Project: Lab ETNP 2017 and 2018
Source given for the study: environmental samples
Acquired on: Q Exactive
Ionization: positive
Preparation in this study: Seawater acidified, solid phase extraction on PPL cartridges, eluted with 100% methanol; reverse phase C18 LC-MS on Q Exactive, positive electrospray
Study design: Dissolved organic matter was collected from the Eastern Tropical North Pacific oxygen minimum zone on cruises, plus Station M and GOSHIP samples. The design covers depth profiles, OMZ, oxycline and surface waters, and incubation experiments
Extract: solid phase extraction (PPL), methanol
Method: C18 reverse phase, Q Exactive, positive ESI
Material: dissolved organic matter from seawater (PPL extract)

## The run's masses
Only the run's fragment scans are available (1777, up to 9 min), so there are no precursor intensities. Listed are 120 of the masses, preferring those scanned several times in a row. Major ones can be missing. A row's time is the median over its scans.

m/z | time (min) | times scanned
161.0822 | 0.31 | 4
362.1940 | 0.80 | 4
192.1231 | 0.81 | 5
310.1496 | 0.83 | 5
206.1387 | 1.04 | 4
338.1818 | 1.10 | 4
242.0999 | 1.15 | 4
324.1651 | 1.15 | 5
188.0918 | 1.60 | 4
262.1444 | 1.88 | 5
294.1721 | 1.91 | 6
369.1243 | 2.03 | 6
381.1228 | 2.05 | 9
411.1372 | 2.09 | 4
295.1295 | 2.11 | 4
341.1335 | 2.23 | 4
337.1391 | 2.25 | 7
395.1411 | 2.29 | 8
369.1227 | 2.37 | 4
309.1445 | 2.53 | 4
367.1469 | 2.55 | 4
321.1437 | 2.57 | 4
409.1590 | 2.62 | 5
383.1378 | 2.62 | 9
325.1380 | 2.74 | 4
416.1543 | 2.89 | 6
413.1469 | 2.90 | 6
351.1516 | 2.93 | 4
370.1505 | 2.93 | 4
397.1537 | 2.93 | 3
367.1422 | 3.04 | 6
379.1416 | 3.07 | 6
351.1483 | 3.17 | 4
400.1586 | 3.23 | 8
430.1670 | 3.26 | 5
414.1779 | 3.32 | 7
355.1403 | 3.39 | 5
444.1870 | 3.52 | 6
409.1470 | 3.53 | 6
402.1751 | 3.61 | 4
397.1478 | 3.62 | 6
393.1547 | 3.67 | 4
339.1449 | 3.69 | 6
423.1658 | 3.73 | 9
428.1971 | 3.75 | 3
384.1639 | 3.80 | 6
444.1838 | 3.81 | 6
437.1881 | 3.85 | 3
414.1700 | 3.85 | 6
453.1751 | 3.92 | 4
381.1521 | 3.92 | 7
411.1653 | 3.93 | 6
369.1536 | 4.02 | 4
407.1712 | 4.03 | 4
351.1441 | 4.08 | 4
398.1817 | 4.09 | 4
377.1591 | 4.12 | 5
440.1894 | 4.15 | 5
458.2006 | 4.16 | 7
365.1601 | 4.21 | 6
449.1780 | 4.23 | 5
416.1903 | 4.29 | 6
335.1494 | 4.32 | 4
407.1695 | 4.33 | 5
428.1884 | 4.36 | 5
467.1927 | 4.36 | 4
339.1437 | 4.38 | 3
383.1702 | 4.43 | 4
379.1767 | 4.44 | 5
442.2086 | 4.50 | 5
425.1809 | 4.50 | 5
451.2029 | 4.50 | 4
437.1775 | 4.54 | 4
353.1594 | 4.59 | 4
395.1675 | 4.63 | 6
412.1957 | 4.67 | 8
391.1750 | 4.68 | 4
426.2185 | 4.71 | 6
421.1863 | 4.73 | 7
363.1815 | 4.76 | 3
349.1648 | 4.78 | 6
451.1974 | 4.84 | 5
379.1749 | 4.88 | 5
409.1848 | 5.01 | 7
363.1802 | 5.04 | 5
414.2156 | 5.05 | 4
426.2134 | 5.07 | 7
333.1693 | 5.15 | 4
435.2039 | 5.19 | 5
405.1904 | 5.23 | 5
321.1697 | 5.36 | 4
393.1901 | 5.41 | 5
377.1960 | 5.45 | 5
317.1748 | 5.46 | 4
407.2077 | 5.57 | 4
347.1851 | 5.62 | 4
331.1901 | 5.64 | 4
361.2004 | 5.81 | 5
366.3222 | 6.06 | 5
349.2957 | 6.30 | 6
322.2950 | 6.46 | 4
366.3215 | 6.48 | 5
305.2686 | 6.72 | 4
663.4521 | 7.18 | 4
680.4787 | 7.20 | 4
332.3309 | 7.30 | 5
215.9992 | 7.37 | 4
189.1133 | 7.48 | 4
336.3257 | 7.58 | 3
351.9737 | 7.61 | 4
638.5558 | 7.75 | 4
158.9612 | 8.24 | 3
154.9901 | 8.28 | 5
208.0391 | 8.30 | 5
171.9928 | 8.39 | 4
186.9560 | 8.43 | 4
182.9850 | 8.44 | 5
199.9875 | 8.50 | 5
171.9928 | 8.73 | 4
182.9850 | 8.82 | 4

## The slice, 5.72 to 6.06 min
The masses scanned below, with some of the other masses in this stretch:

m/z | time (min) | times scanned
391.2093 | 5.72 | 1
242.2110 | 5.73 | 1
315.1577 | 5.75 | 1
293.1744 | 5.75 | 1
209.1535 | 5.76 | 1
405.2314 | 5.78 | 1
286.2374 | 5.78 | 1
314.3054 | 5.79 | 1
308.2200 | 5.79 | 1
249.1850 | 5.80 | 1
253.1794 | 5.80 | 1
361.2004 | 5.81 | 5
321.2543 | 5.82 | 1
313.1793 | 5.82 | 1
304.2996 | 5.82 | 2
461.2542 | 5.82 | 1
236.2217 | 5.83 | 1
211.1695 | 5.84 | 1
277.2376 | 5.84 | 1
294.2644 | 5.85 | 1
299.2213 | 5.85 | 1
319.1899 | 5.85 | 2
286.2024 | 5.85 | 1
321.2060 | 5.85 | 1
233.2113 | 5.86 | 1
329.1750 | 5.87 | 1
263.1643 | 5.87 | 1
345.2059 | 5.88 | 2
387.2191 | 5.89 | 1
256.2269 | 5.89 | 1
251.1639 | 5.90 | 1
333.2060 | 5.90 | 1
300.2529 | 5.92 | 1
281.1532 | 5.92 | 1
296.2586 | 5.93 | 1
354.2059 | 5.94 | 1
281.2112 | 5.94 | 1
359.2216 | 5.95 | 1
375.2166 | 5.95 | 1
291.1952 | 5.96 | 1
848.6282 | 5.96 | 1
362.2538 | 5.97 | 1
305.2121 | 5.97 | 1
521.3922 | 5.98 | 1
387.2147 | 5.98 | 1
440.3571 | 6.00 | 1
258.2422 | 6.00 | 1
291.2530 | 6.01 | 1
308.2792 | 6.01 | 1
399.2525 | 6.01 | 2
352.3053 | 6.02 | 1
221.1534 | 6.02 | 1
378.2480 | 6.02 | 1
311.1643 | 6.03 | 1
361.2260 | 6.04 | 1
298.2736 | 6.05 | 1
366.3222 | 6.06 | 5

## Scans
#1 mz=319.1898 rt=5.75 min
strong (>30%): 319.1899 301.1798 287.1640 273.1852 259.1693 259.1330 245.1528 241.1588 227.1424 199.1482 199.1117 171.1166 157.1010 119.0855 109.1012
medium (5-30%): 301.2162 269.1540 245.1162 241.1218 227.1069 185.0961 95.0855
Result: The ion is C19H27O4+.
Fragment ions: m/z 95.0855 C7H11+; m/z 109.1012 C8H13+; m/z 119.0855 C9H11+; m/z 157.1010 C12H13+ loss of C7H14O4; m/z 171.1166 C13H15+ loss of C6H12O4; m/z 185.0961 C13H13O+ loss of C6H14O3; m/z 199.1117 C14H15O+ loss of C5H12O3; m/z 199.1482 C15H19+ loss of C4H8O4; m/z 227.1424 C16H19O+ loss of C3H8O3; m/z 241.1218 C16H17O2+; m/z 241.1588 C17H21O+ loss of C2H6O3; m/z 245.1162 C15H17O3+ loss of C4H10O; m/z 245.1528 C16H21O2+ loss of C3H6O2; m/z 259.1330 C16H19O3+ loss of C3H8O; m/z 259.1693 C17H23O2+ loss of C2H4O2; m/z 269.1540 C18H21O2+; m/z 273.1852 C18H25O2+ loss of CH2O2; m/z 287.1640 C18H23O3+ loss of CH4O; m/z 301.1798 C19H25O3+ loss of H2O; m/z 319.1899 C19H27O4+ precursor

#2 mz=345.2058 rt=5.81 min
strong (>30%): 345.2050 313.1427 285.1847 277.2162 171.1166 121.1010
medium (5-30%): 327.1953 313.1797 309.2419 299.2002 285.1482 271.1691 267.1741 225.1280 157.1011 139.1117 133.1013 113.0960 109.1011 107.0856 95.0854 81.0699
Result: The ion is C21H29O4+.
Fragment ions: m/z 81.0699 C6H9+; m/z 95.0854 C7H11+; m/z 107.0856 C8H11+; m/z 109.1011 C8H13+; m/z 113.0960 C7H13O+; m/z 121.1010 C9H13+; m/z 133.1013 C10H13+; m/z 139.1117 C9H15O+; m/z 157.1011 C12H13+ loss of C9H16O4; m/z 171.1166 C13H15+ loss of C8H14O4; m/z 225.1280 C16H17O+ loss of C5H12O3; m/z 267.1741 C19H23O+ loss of C2H6O3; m/z 271.1691 C18H23O2+ loss of C3H6O2; m/z 285.1482 C18H21O3+ loss of C3H8O; m/z 285.1847 C19H25O2+ loss of C2H4O2; m/z 299.2002 C20H27O2+ loss of CH2O2; m/z 313.1797 C20H25O3+ loss of CH4O; m/z 327.1953 C21H27O3+ loss of H2O; m/z 345.2050 C21H29O4+ precursor

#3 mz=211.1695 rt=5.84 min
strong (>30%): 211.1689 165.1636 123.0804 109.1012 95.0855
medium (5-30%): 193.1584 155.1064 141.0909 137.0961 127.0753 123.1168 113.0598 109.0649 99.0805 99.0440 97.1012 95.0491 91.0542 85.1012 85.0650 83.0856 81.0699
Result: Likely formula C13H22O2 ([M+H]+, ion C13H23O2+).
Fragment ions: m/z 81.0699 C6H9+ loss of C7H14O2; m/z 83.0856 C6H11+ loss of C7H12O2; m/z 85.0650 C5H9O+ loss of C8H14O; m/z 85.1012 C6H13+ loss of C7H10O2; m/z 91.0542 C7H7+; m/z 95.0491 C6H7O+ loss of C7H16O; m/z 95.0855 C7H11+ loss of C6H12O2; m/z 97.1012 C7H13+ loss of C6H10O2; m/z 99.0440 C5H7O2+ loss of C8H16; m/z 99.0805 C6H11O+ loss of C7H12O; m/z 109.0649 C7H9O+ loss of C6H14O; m/z 109.1012 C8H13+ loss of C5H10O2; m/z 113.0598 C6H9O2+ loss of C7H14; m/z 123.0804 C8H11O+ loss of C5H12O; m/z 123.1168 C9H15+ loss of C4H8O2; m/z 127.0753 C7H11O2+ loss of C6H12; m/z 137.0961 C9H13O+ loss of C4H10O; m/z 141.0909 C8H13O2+ loss of C5H10; m/z 155.1064 C9H15O2+ loss of C4H8; m/z 165.1636 C12H21+ loss of CH2O2; m/z 193.1584 C13H21O+ loss of H2O; m/z 211.1689 C13H23O2+ precursor

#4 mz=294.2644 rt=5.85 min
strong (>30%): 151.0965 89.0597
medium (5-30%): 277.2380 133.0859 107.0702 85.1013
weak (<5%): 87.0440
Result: Likely formula C15H32O4 ([M+NH4]+, ion C15H36NO4+).
Fragment ions: m/z 85.1013 C6H13+; m/z 107.0702 C4H11O3+ loss of C11H25NO; m/z 151.0965 C6H15O4+ loss of C9H21N; m/z 277.2380 C15H33O4+ loss of NH3
Chance of each structure for C15H32O4 [M+NH4]+: 45% 2-[2-(2-nonoxyethoxy)ethoxy]ethanol, CCCCCCCCCOCCOCCOCCO; 4% 2-[2-[2-(7-methyloctoxy)ethoxy]ethoxy]ethanol, CC(C)CCCCCCOCCOCCOCCO; 51% something else

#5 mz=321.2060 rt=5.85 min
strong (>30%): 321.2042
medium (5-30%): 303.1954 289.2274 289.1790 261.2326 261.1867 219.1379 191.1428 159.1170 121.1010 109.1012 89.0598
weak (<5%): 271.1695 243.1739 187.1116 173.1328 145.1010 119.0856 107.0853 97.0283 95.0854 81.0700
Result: The ion is C19H29O4+.
Fragment ions: m/z 81.0700 C6H9+; m/z 95.0854 C7H11+; m/z 97.0283 C5H5O2+; m/z 107.0853 C8H11+; m/z 109.1012 C8H13+; m/z 119.0856 C9H11+; m/z 121.1010 C9H13+; m/z 145.1010 C11H13+ loss of C8H16O4; m/z 159.1170 C12H15+ loss of C7H14O4; m/z 173.1328 C13H17+ loss of C6H12O4; m/z 187.1116 C13H15O+ loss of C6H14O3; m/z 191.1428 C13H19O+ loss of C6H10O3; m/z 219.1379 C14H19O2+ loss of C5H10O2; m/z 243.1739 C17H23O+ loss of C2H6O3; m/z 271.1695 C18H23O2+; m/z 289.1790 C18H25O3+ loss of CH4O; m/z 303.1954 C19H27O3+ loss of H2O; m/z 321.2042 C19H29O4+ precursor

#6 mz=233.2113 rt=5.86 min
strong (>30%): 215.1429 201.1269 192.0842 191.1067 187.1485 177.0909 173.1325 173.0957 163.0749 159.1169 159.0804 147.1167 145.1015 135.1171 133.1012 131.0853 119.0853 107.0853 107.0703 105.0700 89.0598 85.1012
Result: Tentative composition C13H29O3+. Some main peaks are unassigned, so the spectrum may be mixed.

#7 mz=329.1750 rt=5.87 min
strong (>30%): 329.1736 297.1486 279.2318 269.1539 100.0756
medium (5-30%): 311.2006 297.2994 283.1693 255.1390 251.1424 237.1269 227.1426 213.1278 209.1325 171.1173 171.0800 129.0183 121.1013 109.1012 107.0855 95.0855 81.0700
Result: The ion is C20H25O4+.
Fragment ions: m/z 81.0700 C6H9+; m/z 95.0855 C7H11+; m/z 107.0855 C8H11+; m/z 109.1012 C8H13+; m/z 121.1013 C9H13+; m/z 129.0183 C5H5O4+; m/z 171.0800 C12H11O+ loss of C8H14O3; m/z 171.1173 C13H15+ loss of C7H10O4; m/z 209.1325 C16H17+ loss of C4H8O4; m/z 213.1278 C15H17O+ loss of C5H8O3; m/z 227.1426 C16H19O+ loss of C4H6O3; m/z 237.1269 C17H17O+ loss of C3H8O3; m/z 251.1424 C18H19O+ loss of C2H6O3; m/z 269.1539 C18H21O2+ loss of C2H4O2; m/z 283.1693 C19H23O2+ loss of CH2O2; m/z 297.1486 C19H21O3+ loss of CH4O; m/z 329.1736 C20H25O4+ precursor

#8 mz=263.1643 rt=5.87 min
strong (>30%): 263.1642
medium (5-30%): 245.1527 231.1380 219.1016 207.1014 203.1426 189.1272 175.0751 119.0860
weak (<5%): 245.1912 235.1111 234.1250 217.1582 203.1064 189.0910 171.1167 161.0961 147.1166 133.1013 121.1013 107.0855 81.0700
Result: Likely formula C16H22O3 ([M+H]+, ion C16H23O3+).
Fragment ions: m/z 81.0700 C6H9+ loss of C10H14O3; m/z 107.0855 C8H11+ loss of C8H12O3; m/z 119.0860 C9H11+ loss of C7H12O3; m/z 121.1013 C9H13+ loss of C7H10O3; m/z 133.1013 C10H13+ loss of C6H10O3; m/z 147.1166 C11H15+ loss of C5H8O3; m/z 161.0961 C11H13O+ loss of C5H10O2; m/z 171.1167 C13H15+ loss of C3H8O3; m/z 175.0751 C11H11O2+ loss of C5H12O; m/z 189.0910 C12H13O2+ loss of C4H10O; m/z 189.1272 C13H17O+ loss of C3H6O2; m/z 203.1064 C13H15O2+ loss of C3H8O; m/z 203.1426 C14H19O+ loss of C2H4O2; m/z 207.1014 C12H15O3+ loss of C4H8; m/z 217.1582 C15H21O+ loss of CH2O2; m/z 219.1016 C13H15O3+ loss of C3H8; m/z 231.1380 C15H19O2+ loss of CH4O; m/z 234.1250 C14H18O3+•; m/z 245.1527 C16H21O2+ loss of H2O; m/z 263.1642 C16H23O3+ precursor

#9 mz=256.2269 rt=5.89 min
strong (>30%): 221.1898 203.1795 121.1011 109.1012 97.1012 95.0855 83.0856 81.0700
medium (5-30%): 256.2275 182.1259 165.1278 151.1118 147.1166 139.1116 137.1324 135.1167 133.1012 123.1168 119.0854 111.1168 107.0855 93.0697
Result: The ion is C15H30NO2+.
Fragment ions: m/z 81.0700 C6H9+ loss of C9H21NO2; m/z 83.0856 C6H11+ loss of C9H19NO2; m/z 93.0697 C7H9+; m/z 95.0855 C7H11+ loss of C8H19NO2; m/z 97.1012 C7H13+ loss of C8H17NO2; m/z 107.0855 C8H11+; m/z 109.1012 C8H13+ loss of C7H17NO2; m/z 111.1168 C8H15+ loss of C7H15NO2; m/z 119.0854 C9H11+; m/z 121.1011 C9H13+; m/z 123.1168 C9H15+ loss of C6H15NO2; m/z 133.1012 C10H13+; m/z 135.1167 C10H15+; m/z 137.1324 C10H17+ loss of C5H13NO2; m/z 139.1116 C9H15O+ loss of C6H15NO; m/z 203.1795 C15H23+ loss of 2 H2O + NH3; m/z 221.1898 C15H25O+ loss of H2O + NH3; m/z 256.2275 C15H30NO2+ precursor

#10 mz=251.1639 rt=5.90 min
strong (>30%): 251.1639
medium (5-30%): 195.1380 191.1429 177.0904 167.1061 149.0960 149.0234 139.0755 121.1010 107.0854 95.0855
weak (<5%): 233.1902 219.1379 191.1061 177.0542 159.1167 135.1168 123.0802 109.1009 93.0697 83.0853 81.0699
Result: The ion is C15H23O3+.
Fragment ions: m/z 81.0699 C6H9+ loss of C9H14O3; m/z 83.0853 C6H11+ loss of C9H12O3; m/z 93.0697 C7H9+ loss of C8H14O3; m/z 95.0855 C7H11+ loss of C8H12O3; m/z 107.0854 C8H11+ loss of C7H12O3; m/z 109.1009 C8H13+ loss of C7H10O3; m/z 121.1010 C9H13+ loss of C6H10O3; m/z 123.0802 C8H11O+ loss of C7H12O2; m/z 135.1168 C10H15+ loss of C5H8O3; m/z 139.0755 C8H11O2+ loss of C7H12O; m/z 149.0960 C10H13O+ loss of C5H10O2; m/z 159.1167 C12H15+ loss of C3H8O3; m/z 167.1061 C10H15O2+ loss of C5H8O; m/z 177.0904 C11H13O2+ loss of C4H10O; m/z 191.1061 C12H15O2+ loss of C3H8O; m/z 191.1429 C13H19O+ loss of C2H4O2; m/z 195.1380 C12H19O2+ loss of C3H4O; m/z 219.1379 C14H19O2+ loss of CH4O; m/z 251.1639 C15H23O3+ precursor

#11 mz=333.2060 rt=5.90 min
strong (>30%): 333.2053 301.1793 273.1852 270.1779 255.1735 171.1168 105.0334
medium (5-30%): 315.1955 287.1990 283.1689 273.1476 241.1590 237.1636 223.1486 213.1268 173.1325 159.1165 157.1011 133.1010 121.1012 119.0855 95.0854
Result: The ion is C20H29O4+.
Fragment ions: m/z 95.0854 C7H11+; m/z 105.0334 C7H5O+; m/z 119.0855 C9H11+; m/z 121.1012 C9H13+; m/z 133.1010 C10H13+; m/z 157.1011 C12H13+ loss of C8H16O4; m/z 159.1165 C12H15+ loss of C8H14O4; m/z 171.1168 C13H15+ loss of C7H14O4; m/z 173.1325 C13H17+ loss of C7H12O4; m/z 213.1268 C15H17O+ loss of C5H12O3; m/z 223.1486 C17H19+; m/z 237.1636 C18H21+; m/z 241.1590 C17H21O+ loss of C3H8O3; m/z 255.1735 C18H23O+ loss of C2H6O3; m/z 273.1476 C17H21O3+ loss of C3H8O; m/z 273.1852 C18H25O2+ loss of C2H4O2; m/z 283.1689 C19H23O2+; m/z 301.1793 C19H25O3+ loss of CH4O; m/z 315.1955 C20H27O3+ loss of H2O; m/z 333.2053 C20H29O4+ precursor

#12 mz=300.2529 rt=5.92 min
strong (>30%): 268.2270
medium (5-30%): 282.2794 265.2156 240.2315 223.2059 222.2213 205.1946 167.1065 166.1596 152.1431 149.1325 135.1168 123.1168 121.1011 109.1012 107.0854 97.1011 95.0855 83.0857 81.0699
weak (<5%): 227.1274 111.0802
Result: The ion is C17H34NO3+.
Fragment ions: m/z 81.0699 C6H9+; m/z 83.0857 C6H11+; m/z 95.0855 C7H11+; m/z 97.1011 C7H13+; m/z 107.0854 C8H11+; m/z 109.1012 C8H13+ loss of C9H21NO3; m/z 111.0802 C7H11O+ loss of C10H23NO2; m/z 121.1011 C9H13+; m/z 123.1168 C9H15+ loss of C8H19NO3; m/z 135.1168 C10H15+; m/z 149.1325 C11H17+; m/z 152.1431 C10H18N+ loss of C7H16O3; m/z 166.1596 C11H20N+ loss of C6H14O3; m/z 205.1946 C15H25+; m/z 222.2213 C15H28N+ loss of C2H6O3; m/z 223.2059 C15H27O+ loss of C2H7NO2; m/z 240.2315 C15H30NO+ loss of C2H4O2; m/z 265.2156 C17H29O2+ loss of H2O + NH3; m/z 268.2270 C16H30NO2+ loss of CH4O

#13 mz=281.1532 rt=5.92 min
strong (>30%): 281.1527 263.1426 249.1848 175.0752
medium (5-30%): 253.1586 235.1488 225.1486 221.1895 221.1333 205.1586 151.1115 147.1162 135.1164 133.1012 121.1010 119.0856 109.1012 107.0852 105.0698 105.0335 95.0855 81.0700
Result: The ion is C19H21O2+.
Fragment ions: m/z 81.0700 C6H9+; m/z 95.0855 C7H11+ loss of C12H10O2; m/z 105.0335 C7H5O+ loss of C12H16O; m/z 105.0698 C8H9+ loss of C11H12O2; m/z 107.0852 C8H11+ loss of C11H10O2; m/z 109.1012 C8H13+ loss of C11H8O2; m/z 119.0856 C9H11+ loss of C10H10O2; m/z 121.1010 C9H13+ loss of C10H8O2; m/z 133.1012 C10H13+ loss of C9H8O2; m/z 135.1164 C10H15+ loss of C9H6O2; m/z 147.1162 C11H15+ loss of C8H6O2; m/z 151.1115 C10H15O+ loss of C9H6O; m/z 175.0752 C11H11O2+ loss of C8H10; m/z 221.1333 C17H17+ loss of C2H4O2; m/z 235.1488 C18H19+ loss of CH2O2; m/z 253.1586 C18H21O+ loss of CO; m/z 263.1426 C19H19O+ loss of H2O; m/z 281.1527 C19H21O2+ precursor

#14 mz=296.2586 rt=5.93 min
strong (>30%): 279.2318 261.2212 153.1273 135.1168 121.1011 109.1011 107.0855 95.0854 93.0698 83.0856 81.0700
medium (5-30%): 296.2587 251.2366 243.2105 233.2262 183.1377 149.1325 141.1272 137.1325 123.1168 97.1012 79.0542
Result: The ion is C18H34NO2+.
Fragment ions: m/z 79.0542 C6H7+; m/z 81.0700 C6H9+; m/z 83.0856 C6H11+; m/z 93.0698 C7H9+; m/z 95.0854 C7H11+; m/z 97.1012 C7H13+ loss of C11H21NO2; m/z 107.0855 C8H11+ loss of C10H23NO2; m/z 109.1011 C8H13+ loss of C10H21NO2; m/z 121.1011 C9H13+ loss of C9H21NO2; m/z 123.1168 C9H15+ loss of C9H19NO2; m/z 135.1168 C10H15+ loss of C8H19NO2; m/z 137.1325 C10H17+ loss of C8H17NO2; m/z 141.1272 C9H17O+ loss of C9H17NO; m/z 149.1325 C11H17+ loss of C7H17NO2; m/z 153.1273 C10H17O+ loss of C8H17NO; m/z 183.1377 C11H19O2+ loss of C7H15N; m/z 233.2262 C17H29+ loss of CH5NO2; m/z 243.2105 C18H27+ loss of 2 H2O + NH3; m/z 251.2366 C17H31O+ loss of CH3NO; m/z 261.2212 C18H29O+ loss of H2O + NH3; m/z 279.2318 C18H31O2+ loss of NH3; m/z 296.2587 C18H34NO2+ precursor

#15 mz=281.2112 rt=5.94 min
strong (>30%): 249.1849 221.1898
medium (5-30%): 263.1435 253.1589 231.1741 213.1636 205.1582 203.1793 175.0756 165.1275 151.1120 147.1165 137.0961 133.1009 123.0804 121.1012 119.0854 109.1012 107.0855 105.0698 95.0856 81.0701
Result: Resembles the [M+H]+ spectrum of Methyl jasmonate (CCC=CCC1C(=O)CCC1CC(=O)OC, m/z 225.1485); the precursor differs by +C4H8. (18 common, 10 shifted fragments) That gives C17H28O3 ([M+H]+). The link is tentative.
Fragment ions: m/z 81.0701 C6H9+; m/z 95.0856 C7H11+ loss of C10H18O3; m/z 105.0698 C8H9+ loss of C9H20O3; m/z 107.0855 C8H11+ loss of C9H18O3; m/z 109.1012 C8H13+ loss of C9H16O3; m/z 119.0854 C9H11+ loss of C8H18O3; m/z 121.1012 C9H13+ loss of C8H16O3; m/z 123.0804 C8H11O+ loss of C9H18O2; m/z 133.1009 C10H13+ loss of C7H16O3; m/z 147.1165 C11H15+ loss of C6H14O3; m/z 151.1120 C10H15O+ loss of C7H14O2; m/z 165.1275 C11H17O+ loss of C6H12O2; m/z 203.1793 C15H23+ loss of C2H6O3; m/z 205.1582 C14H21O+ loss of C3H8O2; m/z 221.1898 C15H25O+ loss of C2H4O2; m/z 231.1741 C16H23O+; m/z 249.1849 C16H25O2+ loss of CH4O

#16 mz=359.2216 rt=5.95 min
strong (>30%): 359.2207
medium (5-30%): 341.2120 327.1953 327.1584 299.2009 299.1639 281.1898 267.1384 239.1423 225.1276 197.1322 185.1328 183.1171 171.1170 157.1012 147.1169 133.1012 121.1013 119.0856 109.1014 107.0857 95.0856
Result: The ion is C22H31O4+.
Fragment ions: m/z 95.0856 C7H11+; m/z 107.0857 C8H11+; m/z 109.1014 C8H13+; m/z 119.0856 C9H11+; m/z 121.1013 C9H13+; m/z 133.1012 C10H13+; m/z 147.1169 C11H15+; m/z 157.1012 C12H13+; m/z 171.1170 C13H15+ loss of C9H16O4; m/z 183.1171 C14H15+ loss of C8H16O4; m/z 185.1328 C14H17+ loss of C8H14O4; m/z 197.1322 C15H17+ loss of C7H14O4; m/z 225.1276 C16H17O+ loss of C6H14O3; m/z 239.1423 C17H19O+ loss of C5H12O3; m/z 281.1898 C20H25O+ loss of C2H6O3; m/z 299.1639 C19H23O3+ loss of C3H8O; m/z 299.2009 C20H27O2+ loss of C2H4O2; m/z 327.1953 C21H27O3+ loss of CH4O; m/z 341.2120 C22H29O3+ loss of H2O; m/z 359.2207 C22H31O4+ precursor

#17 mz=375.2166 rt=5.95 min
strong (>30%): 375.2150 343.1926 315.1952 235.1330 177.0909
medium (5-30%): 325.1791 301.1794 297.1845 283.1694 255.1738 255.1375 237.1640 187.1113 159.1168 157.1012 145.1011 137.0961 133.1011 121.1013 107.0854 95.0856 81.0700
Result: The ion is C22H31O5+.
Fragment ions: m/z 81.0700 C6H9+; m/z 95.0856 C7H11+; m/z 107.0854 C8H11+; m/z 121.1013 C9H13+; m/z 133.1011 C10H13+; m/z 137.0961 C9H13O+; m/z 145.1011 C11H13+; m/z 157.1012 C12H13+; m/z 159.1168 C12H15+; m/z 177.0909 C11H13O2+ loss of C11H18O3; m/z 187.1113 C13H15O+ loss of C9H16O4; m/z 235.1330 C14H19O3+ loss of C8H12O2; m/z 237.1640 C18H21+ loss of C4H10O5; m/z 255.1375 C17H19O2+ loss of C5H12O3; m/z 255.1738 C18H23O+ loss of C4H8O4; m/z 283.1694 C19H23O2+ loss of C3H8O3; m/z 297.1845 C20H25O2+ loss of C2H6O3; m/z 301.1794 C19H25O3+ loss of C3H6O2; m/z 315.1952 C20H27O3+ loss of C2H4O2; m/z 325.1791 C21H25O3+; m/z 375.2150 C22H31O5+ precursor

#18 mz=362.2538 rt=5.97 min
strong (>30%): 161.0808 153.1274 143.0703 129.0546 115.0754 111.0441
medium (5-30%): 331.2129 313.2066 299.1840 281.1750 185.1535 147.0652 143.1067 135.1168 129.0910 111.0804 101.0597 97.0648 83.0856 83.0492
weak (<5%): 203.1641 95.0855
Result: Likely formula C18H32O6 ([M+NH4]+, ion C18H36NO6+).
Fragment ions: m/z 83.0492 C5H7O+; m/z 83.0856 C6H11+; m/z 95.0855 C7H11+; m/z 97.0648 C6H9O+; m/z 101.0597 C5H9O2+; m/z 111.0441 C6H7O2+; m/z 111.0804 C7H11O+; m/z 115.0754 C6H11O2+; m/z 129.0546 C6H9O3+; m/z 129.0910 C7H13O2+; m/z 135.1168 C10H15+; m/z 143.0703 C7H11O3+; m/z 143.1067 C8H15O2+; m/z 147.0652 C6H11O4+; m/z 153.1274 C10H17O+; m/z 161.0808 C7H13O4+; m/z 185.1535 C11H21O2+ loss of C7H15NO4; m/z 203.1641 C11H23O3+ loss of C7H13NO3; m/z 281.1750 C16H25O4+

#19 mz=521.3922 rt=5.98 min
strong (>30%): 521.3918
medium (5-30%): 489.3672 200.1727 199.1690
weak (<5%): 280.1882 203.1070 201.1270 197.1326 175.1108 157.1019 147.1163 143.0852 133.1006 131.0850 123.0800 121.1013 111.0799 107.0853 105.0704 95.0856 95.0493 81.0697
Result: Precursor loses CH4O to 489.3672. Low-mass fragments fit 147.1163 C11H15+, 143.0852 C11H11+, 133.1006 C10H13+, 131.0850 C10H11+, 123.0800 C8H11O+, 121.1013 C9H13+, 107.0853 C8H11+, 105.0704 C8H9+, 95.0856 C7H11+, 95.0493 C6H7O+, 81.0697 C6H9+. Formula: undetermined. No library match.

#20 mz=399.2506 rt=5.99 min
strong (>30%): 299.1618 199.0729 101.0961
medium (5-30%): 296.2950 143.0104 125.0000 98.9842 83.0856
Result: Tentative: Tri(butoxyethyl)phosphate (C18H39O7P, [M+H]+), CCCCOCCOP(=O)(OCCOCCCC)OCCOCCCC, or a close isomer.
Fragment ions: m/z 83.0856 C6H11+; m/z 98.9842 H4O4P+; m/z 101.0961 C6H13O+; m/z 125.0000 C2H6O4P+; m/z 143.0104 C2H8O5P+; m/z 199.0729 C6H16O5P+; m/z 299.1618 C12H28O6P+ loss of C6H12O

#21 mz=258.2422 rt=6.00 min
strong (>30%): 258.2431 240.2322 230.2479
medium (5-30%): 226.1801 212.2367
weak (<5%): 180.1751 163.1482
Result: Likely formula C15H31NO2 ([M+H]+, ion C15H32NO2+).
Fragment ions: m/z 212.2367 C14H30N+ loss of CH2O2; m/z 230.2479 C14H32NO+ loss of CO; m/z 240.2322 C15H30NO+ loss of H2O; m/z 258.2431 C15H32NO2+ precursor

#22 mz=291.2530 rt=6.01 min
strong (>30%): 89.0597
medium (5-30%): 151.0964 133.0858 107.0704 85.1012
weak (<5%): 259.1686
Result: Likely formula C16H34O4 ([M+H]+, ion C16H35O4+).
Fragment ions: m/z 85.1012 C6H13+; m/z 107.0704 C4H11O3+ loss of C12H24O; m/z 151.0964 C6H15O4+ loss of C10H20

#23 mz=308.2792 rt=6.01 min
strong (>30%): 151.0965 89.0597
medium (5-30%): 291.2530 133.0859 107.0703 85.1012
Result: Comes out with scan 22, and the two masses fit one molecule, C16H34O4, as [M+H]+ there and [M+NH4]+ here. [M+NH4]+ of C16H34O4; a weak lead is 2-[2-(2-decoxyethoxy)ethoxy]ethanol, CCCCCCCCCCOCCOCCOCCO or something close to it.
Fragment ions: m/z 85.1012 C6H13+; m/z 107.0703 C4H11O3+; m/z 151.0965 C6H15O4+ loss of C10H23N; m/z 291.2530 C16H35O4+ loss of NH3

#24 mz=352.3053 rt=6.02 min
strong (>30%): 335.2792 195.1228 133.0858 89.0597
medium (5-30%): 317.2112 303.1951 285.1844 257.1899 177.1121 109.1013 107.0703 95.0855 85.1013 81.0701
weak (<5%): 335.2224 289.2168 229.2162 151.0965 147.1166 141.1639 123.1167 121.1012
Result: Likely formula C18H38O5 ([M+NH4]+, ion C18H42NO5+).
Fragment ions: m/z 81.0701 C6H9+; m/z 85.1013 C6H13+; m/z 95.0855 C7H11+; m/z 107.0703 C4H11O3+; m/z 109.1013 C8H13+; m/z 123.1167 C9H15+; m/z 141.1639 C10H21+; m/z 195.1228 C8H19O5+ loss of C10H23N; m/z 335.2792 C18H39O5+ loss of NH3
Chance of each structure for C18H38O5 [M+NH4]+: 37% 2-[2-[2-(2-decoxyethoxy)ethoxy]ethoxy]ethanol, CCCCCCCCCCOCCOCCOCCOCCO; 5% 2-[2-[2-[2-(8-methylnonoxy)ethoxy]ethoxy]ethoxy]ethanol, CC(C)CCCCCCCOCCOCCOCCOCCO; 58% something else

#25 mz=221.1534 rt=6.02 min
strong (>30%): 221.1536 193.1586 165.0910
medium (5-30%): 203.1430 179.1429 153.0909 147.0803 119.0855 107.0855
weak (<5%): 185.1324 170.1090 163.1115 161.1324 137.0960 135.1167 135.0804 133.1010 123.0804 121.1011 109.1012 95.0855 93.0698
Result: The ion is C14H21O2+.
Fragment ions: m/z 93.0698 C7H9+ loss of C7H12O2; m/z 95.0855 C7H11+ loss of C7H10O2; m/z 107.0855 C8H11+ loss of C6H10O2; m/z 109.1012 C8H13+ loss of C6H8O2; m/z 119.0855 C9H11+ loss of C5H10O2; m/z 121.1011 C9H13+ loss of C5H8O2; m/z 123.0804 C8H11O+ loss of C6H10O; m/z 133.1010 C10H13+ loss of C4H8O2; m/z 135.0804 C9H11O+ loss of C5H10O; m/z 135.1167 C10H15+ loss of C4H6O2; m/z 137.0960 C9H13O+ loss of C5H8O; m/z 147.0803 C10H11O+ loss of C4H10O; m/z 153.0909 C9H13O2+ loss of C5H8; m/z 161.1324 C12H17+ loss of C2H4O2; m/z 163.1115 C11H15O+ loss of C3H6O; m/z 165.0910 C10H13O2+ loss of C4H8; m/z 179.1429 C12H19O+ loss of C2H2O; m/z 185.1324 C14H17+ loss of 2 H2O; m/z 193.1586 C13H21O+ loss of CO; m/z 203.1430 C14H19O+ loss of H2O; m/z 221.1536 C14H21O2+ precursor

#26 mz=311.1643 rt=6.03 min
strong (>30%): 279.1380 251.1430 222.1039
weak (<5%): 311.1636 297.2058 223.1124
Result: The ion is C20H23O3+.
Fragment ions: m/z 222.1039 C16H14O+•; m/z 251.1430 C18H19O+ loss of C2H4O2; m/z 279.1380 C19H19O2+ loss of CH4O; m/z 311.1636 C20H23O3+ precursor

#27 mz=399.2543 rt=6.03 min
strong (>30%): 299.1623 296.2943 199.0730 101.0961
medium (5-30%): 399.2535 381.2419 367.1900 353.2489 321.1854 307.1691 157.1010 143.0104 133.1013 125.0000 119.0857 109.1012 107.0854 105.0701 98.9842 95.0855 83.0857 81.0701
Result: Tentative composition C25H35O4+. This scan alone may not settle the call. Some main peaks are unassigned, so the spectrum may be mixed.

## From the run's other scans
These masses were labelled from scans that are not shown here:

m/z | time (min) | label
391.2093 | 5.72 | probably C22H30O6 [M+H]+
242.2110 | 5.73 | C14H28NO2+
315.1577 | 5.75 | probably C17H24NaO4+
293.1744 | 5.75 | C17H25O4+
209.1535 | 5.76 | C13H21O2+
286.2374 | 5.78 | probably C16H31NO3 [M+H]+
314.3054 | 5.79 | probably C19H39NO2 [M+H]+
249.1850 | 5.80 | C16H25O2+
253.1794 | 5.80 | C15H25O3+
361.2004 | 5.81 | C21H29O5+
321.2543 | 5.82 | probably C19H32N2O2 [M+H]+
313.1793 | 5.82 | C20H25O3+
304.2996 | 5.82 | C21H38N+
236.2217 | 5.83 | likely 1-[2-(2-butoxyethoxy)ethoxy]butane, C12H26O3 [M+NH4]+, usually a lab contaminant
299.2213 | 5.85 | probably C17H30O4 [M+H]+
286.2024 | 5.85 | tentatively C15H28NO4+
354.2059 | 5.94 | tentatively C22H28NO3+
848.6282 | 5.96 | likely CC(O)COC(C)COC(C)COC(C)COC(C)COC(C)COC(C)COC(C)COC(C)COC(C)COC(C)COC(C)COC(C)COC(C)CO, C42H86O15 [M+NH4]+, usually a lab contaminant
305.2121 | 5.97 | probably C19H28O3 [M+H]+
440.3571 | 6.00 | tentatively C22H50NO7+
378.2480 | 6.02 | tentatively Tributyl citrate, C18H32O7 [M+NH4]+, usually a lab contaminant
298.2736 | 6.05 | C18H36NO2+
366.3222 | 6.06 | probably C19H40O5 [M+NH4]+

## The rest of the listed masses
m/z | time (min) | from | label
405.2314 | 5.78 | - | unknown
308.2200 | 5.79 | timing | probably [M+Na]+ of the molecule that gives 286.2374 (C16H31NO3)
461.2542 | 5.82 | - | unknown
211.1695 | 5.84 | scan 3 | probably C13H22O2 [M+H]+
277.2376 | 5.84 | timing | probably [M+H]+ of the molecule that gives 294.2644 (C15H32O4)
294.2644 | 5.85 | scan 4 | probably C15H32O4 [M+NH4]+
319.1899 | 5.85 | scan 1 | C19H27O4+
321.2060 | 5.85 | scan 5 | C19H29O4+
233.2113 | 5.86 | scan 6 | tentatively C13H29O3+ (the spectrum may be mixed)
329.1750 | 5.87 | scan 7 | C20H25O4+
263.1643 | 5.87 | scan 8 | probably C16H22O3 [M+H]+
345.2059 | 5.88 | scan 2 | C21H29O4+
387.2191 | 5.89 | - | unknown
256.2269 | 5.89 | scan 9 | C15H30NO2+
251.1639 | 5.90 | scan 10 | C15H23O3+
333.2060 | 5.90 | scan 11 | C20H29O4+
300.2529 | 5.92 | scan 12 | C17H34NO3+
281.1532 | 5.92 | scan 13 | C19H21O2+
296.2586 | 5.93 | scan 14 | C18H34NO2+
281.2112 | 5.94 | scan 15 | probably C17H28O3 [M+H]+
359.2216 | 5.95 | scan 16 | C22H31O4+
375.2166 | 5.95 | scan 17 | C22H31O5+
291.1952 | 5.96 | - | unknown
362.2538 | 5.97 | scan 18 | probably C18H32O6 [M+NH4]+
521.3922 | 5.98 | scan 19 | unknown
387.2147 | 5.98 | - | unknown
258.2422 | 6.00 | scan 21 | probably C15H31NO2 [M+H]+
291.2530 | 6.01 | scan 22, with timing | probably [M+H]+ of the molecule that gives 308.2792 (tentatively 2-[2-(2-decoxyethoxy)ethoxy]ethanol or an isomer), usually a lab contaminant
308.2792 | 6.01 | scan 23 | tentatively 2-[2-(2-decoxyethoxy)ethoxy]ethanol or an isomer, C16H34O4 [M+NH4]+, usually a lab contaminant
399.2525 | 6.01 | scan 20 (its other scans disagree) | tentatively Tri(butoxyethyl)phosphate or an isomer, C18H39O7P [M+H]+, usually a lab contaminant
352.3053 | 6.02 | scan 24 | probably C18H38O5 [M+NH4]+
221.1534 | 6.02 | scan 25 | C14H21O2+
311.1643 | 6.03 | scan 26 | C20H23O3+
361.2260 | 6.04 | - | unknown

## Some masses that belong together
- At 5.78 min, 2 masses probably come from one molecule, C16H31NO3: 286.2374 [M+H]+ and 308.2200 [M+Na]+.
- At 5.85 min, 2 masses probably come from one molecule, C15H32O4: 294.2644 [M+NH4]+ and 277.2376 [M+H]+.
- At 6.01 min, 2 masses probably come from one molecule, tentatively 2-[2-(2-decoxyethoxy)ethoxy]ethanol or an isomer (C16H34O4), usually a lab contaminant: 308.2792 [M+NH4]+ and 291.2530 [M+H]+.